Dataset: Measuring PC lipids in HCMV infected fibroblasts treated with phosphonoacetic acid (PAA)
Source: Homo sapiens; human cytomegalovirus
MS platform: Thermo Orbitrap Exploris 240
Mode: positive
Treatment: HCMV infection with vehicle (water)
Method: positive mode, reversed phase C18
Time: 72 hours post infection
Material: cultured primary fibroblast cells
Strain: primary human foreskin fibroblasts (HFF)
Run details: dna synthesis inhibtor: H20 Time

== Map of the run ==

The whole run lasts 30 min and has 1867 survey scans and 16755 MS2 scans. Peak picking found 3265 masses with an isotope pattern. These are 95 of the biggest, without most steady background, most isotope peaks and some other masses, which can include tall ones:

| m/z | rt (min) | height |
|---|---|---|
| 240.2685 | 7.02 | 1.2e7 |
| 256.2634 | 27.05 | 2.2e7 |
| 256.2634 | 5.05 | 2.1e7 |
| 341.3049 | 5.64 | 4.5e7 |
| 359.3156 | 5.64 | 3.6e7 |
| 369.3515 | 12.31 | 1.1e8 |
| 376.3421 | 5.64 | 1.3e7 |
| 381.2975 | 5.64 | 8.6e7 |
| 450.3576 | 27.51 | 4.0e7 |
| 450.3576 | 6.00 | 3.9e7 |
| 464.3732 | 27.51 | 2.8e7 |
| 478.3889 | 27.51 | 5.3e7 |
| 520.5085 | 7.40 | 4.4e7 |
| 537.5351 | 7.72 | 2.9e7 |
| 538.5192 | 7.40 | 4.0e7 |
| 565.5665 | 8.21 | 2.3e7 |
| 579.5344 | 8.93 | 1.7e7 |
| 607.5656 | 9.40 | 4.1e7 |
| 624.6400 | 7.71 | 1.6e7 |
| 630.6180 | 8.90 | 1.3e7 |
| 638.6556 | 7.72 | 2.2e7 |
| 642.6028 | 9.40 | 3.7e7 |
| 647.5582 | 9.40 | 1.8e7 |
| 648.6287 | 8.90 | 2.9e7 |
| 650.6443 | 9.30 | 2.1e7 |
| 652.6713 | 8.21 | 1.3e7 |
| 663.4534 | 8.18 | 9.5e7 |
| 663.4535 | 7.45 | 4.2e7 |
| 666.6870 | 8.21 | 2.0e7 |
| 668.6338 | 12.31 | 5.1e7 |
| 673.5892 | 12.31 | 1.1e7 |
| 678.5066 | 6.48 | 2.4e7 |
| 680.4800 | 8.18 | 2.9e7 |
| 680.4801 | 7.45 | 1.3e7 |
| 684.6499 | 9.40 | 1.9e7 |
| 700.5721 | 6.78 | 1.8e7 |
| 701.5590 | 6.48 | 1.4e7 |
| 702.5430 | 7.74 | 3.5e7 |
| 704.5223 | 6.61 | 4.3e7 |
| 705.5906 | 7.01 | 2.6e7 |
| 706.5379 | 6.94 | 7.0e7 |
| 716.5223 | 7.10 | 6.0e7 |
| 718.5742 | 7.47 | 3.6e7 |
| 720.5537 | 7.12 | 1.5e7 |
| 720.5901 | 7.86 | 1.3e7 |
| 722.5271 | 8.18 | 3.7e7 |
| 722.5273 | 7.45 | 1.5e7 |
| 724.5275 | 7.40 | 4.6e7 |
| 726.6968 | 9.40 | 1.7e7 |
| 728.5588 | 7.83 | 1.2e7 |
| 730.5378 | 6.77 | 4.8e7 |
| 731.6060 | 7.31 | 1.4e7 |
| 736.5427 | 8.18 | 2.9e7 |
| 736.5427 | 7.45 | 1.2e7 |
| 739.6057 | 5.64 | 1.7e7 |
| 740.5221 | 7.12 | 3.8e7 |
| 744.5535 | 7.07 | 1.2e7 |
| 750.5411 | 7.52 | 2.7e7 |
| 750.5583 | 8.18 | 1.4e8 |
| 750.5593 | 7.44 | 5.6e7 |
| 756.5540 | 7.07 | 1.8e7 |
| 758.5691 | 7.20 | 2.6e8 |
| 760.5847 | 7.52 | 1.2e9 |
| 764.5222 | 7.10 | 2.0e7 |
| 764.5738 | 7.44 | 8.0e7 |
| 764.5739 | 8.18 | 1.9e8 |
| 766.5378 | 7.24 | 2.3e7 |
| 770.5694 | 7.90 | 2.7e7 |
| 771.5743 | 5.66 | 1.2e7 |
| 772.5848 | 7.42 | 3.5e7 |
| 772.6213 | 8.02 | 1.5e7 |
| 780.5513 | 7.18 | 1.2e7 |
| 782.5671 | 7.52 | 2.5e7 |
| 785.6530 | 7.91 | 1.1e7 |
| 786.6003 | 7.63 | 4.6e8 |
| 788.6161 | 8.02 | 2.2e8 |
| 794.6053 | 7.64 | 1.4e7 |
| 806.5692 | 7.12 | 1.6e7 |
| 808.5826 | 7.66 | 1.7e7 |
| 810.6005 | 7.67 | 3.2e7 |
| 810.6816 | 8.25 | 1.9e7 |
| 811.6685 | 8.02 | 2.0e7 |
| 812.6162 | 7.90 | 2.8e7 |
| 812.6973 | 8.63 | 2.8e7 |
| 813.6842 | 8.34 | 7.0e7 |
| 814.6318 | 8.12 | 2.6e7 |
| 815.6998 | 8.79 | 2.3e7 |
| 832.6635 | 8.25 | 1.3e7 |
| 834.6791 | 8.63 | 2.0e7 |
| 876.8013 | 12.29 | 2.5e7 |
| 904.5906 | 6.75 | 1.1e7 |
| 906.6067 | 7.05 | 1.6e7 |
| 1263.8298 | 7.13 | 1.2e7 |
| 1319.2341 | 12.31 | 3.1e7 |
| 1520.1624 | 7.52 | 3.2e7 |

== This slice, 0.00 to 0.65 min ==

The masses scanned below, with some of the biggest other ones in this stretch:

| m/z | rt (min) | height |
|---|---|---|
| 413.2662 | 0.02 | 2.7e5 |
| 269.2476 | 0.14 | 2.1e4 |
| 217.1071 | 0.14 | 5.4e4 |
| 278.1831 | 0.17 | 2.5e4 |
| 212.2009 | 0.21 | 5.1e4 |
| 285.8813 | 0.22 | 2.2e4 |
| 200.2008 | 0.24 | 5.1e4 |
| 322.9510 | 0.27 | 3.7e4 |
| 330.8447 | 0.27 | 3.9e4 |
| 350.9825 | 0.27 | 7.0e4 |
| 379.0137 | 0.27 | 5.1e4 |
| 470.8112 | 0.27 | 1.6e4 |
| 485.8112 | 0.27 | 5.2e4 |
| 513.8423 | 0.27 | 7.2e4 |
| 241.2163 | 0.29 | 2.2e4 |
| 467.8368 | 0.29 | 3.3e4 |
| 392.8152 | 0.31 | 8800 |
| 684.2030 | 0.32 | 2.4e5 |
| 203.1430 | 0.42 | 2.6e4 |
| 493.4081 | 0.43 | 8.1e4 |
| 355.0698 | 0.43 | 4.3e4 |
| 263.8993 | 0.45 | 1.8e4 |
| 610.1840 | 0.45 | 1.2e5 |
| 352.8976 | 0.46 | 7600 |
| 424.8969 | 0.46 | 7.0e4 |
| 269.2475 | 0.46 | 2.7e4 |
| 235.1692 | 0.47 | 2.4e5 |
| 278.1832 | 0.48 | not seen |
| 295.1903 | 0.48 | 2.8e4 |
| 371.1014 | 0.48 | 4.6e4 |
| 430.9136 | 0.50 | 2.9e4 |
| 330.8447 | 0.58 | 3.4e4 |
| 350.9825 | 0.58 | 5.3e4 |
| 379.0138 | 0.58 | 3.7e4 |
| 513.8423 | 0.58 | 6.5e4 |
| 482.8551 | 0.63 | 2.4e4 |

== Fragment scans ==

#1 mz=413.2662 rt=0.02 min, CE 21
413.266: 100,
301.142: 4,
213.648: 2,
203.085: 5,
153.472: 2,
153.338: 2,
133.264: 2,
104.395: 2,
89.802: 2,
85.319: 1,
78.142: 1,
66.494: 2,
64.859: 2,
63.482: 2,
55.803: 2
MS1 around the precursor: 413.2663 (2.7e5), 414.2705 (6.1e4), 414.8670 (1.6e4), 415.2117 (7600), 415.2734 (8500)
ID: Best ion formula, uncertain: C24H38NaO4+. This scan alone may not settle the call.

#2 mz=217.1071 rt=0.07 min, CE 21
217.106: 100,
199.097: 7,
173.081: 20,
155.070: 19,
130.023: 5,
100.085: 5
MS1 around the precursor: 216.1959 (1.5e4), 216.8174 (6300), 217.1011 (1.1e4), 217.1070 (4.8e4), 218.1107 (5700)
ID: Best formula C10H16O5 as [M+H]+; not identified further.
Annotated peaks: 155.070 C8H11O3+ (loss of C2H6O2) | 173.081 C8H13O4+ (loss of C2H4O) | 199.097 C10H15O4+ (loss of H2O) | 217.106 precursor

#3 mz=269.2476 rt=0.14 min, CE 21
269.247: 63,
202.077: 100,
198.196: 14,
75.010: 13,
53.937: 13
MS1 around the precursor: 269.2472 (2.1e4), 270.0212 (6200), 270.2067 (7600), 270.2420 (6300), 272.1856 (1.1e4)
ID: Best ion formula, uncertain: C17H33O2+. Much of the strong signal is not assigned to this ion.

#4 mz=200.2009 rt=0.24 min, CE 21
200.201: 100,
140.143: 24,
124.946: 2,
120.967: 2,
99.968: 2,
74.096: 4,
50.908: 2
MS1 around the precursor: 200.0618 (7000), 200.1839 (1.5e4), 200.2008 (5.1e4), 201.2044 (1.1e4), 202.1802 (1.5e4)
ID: Composition C12H26NO+; not identified further.
Annotated peaks: 74.096 C4H12N+ | 140.143 C9H18N+ (loss of C3H8O) | 200.201 precursor

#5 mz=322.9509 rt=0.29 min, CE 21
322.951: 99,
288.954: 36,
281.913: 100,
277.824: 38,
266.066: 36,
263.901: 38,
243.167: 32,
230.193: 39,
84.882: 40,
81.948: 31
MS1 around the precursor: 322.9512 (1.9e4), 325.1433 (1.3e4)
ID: Reads as inorganic or metal-containing ion.

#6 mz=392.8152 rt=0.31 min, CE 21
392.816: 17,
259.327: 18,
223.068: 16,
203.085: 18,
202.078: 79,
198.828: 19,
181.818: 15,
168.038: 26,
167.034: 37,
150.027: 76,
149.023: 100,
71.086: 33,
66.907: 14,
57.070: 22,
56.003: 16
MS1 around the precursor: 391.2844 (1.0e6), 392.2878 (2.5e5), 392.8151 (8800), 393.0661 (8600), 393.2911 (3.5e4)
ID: Unknown. The spectrum may be mixed.

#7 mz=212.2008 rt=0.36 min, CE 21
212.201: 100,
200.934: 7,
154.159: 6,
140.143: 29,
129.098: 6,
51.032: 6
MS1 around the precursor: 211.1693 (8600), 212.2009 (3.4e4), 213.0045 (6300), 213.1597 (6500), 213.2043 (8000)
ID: Composition C13H26NO+; not identified further.
Annotated peaks: 140.143 C9H18N+ (loss of C4H8O) | 154.159 C10H20N+ (loss of C3H6O) | 212.201 precursor

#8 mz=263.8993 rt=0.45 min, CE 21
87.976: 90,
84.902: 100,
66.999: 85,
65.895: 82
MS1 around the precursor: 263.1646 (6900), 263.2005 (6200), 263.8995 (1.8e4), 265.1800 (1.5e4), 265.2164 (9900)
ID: Reads as inorganic or metal-containing ion.

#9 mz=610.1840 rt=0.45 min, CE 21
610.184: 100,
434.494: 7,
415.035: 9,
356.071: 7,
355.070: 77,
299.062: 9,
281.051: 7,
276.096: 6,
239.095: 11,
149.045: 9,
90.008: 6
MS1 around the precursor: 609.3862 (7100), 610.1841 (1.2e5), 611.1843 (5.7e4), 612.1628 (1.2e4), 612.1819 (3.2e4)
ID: Reads as siloxane background ion.

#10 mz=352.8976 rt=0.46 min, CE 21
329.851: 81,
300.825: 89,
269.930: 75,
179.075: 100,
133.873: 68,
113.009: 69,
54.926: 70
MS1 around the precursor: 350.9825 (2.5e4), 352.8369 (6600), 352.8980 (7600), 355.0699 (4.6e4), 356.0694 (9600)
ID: Reads as inorganic or metal-containing ion.

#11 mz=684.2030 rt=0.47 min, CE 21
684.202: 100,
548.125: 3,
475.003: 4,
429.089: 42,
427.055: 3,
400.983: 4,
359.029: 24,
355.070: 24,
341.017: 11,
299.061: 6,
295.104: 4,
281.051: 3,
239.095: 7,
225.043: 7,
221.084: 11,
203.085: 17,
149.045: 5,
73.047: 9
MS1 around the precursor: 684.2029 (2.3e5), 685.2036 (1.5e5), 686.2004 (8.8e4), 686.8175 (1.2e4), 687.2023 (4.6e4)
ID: Reads as siloxane background ion.

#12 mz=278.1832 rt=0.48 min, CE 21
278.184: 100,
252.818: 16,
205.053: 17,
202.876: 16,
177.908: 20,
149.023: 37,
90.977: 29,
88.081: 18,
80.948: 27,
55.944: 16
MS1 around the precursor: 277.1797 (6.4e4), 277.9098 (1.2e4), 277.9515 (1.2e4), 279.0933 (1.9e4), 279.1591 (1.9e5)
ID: Best ion formula, uncertain: C17H25O3+. The selected precursor is its M+1 isotope peak.

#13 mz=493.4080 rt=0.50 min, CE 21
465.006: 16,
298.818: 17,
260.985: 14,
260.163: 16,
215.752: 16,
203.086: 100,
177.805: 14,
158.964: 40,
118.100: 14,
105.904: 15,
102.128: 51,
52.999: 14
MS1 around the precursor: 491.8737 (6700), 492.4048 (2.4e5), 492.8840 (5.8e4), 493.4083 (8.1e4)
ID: Best ion formula, uncertain: C30H54NO4+. The selected precursor is its M+1 isotope peak.

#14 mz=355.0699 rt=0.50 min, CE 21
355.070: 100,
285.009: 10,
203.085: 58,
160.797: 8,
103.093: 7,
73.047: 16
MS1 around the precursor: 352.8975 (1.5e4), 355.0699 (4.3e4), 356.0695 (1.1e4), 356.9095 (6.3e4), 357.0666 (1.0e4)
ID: Reads as siloxane background ion. This scan alone may not settle the call.

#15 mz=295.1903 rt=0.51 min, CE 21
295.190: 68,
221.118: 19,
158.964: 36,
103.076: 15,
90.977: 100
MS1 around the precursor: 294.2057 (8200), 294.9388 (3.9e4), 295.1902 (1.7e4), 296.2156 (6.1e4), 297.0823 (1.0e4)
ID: Best ion formula, uncertain: C17H27O4+. This ion alone may not settle the call. The spectrum may be mixed.

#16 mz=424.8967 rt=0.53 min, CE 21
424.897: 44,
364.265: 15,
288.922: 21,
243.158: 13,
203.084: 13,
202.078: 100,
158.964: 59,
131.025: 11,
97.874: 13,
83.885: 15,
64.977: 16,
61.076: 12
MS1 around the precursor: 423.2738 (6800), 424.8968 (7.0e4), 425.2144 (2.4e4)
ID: Reads as inorganic or metal-containing ion.

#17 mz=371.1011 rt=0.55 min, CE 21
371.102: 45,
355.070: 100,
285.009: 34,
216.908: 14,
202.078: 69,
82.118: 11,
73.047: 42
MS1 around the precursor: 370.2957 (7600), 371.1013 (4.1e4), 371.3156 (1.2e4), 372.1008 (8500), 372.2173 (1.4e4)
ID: Reads as siloxane background ion. This scan alone may not settle the call.

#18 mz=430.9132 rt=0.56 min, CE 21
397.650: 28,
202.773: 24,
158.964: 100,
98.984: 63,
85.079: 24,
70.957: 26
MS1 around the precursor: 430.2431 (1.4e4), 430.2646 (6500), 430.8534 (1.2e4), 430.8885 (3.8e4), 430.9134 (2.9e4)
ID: Reads as salt cluster ion. The spectrum may be mixed.

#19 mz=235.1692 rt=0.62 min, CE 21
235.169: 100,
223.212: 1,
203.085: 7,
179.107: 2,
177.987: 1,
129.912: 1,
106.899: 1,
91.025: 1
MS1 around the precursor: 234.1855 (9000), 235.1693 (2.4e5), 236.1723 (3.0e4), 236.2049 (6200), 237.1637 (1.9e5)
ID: Best ion formula, uncertain: C15H23O2+. This scan alone may not settle the call.

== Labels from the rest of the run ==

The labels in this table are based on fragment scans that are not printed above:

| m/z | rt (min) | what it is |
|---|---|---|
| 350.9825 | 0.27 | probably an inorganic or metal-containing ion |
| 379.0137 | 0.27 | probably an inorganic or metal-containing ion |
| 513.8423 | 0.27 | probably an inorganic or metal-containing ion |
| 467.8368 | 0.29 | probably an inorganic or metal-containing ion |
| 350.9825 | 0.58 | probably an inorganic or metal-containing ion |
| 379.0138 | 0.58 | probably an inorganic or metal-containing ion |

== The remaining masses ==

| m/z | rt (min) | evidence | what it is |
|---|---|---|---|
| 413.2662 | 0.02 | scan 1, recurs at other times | tentatively C24H38NaO4+ (perhaps background, or a peak's tail) |
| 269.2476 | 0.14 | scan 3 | tentatively C17H33O2+ (the spectrum may be mixed) |
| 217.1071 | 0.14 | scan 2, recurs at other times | probably C10H16O5 [M+H]+ (perhaps background, or a peak's tail) |
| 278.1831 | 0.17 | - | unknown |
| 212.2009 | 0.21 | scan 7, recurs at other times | C13H26NO+ (perhaps background, or a peak's tail) |
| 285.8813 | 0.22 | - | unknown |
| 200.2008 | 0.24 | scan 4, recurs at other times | C12H26NO+ (perhaps background, or a peak's tail) |
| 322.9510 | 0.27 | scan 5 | probably an inorganic or metal-containing ion |
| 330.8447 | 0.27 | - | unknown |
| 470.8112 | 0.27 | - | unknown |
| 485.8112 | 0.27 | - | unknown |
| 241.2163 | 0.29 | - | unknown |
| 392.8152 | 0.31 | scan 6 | unknown |
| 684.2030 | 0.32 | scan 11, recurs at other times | probably a siloxane background ion (perhaps background, or a peak's tail) |
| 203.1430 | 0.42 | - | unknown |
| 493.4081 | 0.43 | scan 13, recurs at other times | perhaps an isotope peak of C30H54NO4+ (perhaps background, or a peak's tail) |
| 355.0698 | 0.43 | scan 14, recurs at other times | probably a siloxane background ion (perhaps background, or a peak's tail) |
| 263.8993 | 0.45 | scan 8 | probably an inorganic or metal-containing ion |
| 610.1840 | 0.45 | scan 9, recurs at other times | probably a siloxane background ion (perhaps background, or a peak's tail) |
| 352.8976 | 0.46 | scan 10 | probably an inorganic or metal-containing ion |
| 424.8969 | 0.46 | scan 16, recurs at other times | probably an inorganic or metal-containing ion (perhaps background, or a peak's tail) |
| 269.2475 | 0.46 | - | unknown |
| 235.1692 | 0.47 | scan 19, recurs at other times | tentatively C15H23O2+ (perhaps background, or a peak's tail) |
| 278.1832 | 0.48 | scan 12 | perhaps an isotope peak of C17H25O3+ (not in the survey scan, so doubtful) |
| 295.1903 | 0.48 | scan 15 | tentatively C17H27O4+ (the spectrum may be mixed) |
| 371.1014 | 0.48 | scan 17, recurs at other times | probably a siloxane background ion (perhaps background, or a peak's tail) |
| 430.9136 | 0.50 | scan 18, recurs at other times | probably a salt cluster ion (perhaps background, or a peak's tail) |
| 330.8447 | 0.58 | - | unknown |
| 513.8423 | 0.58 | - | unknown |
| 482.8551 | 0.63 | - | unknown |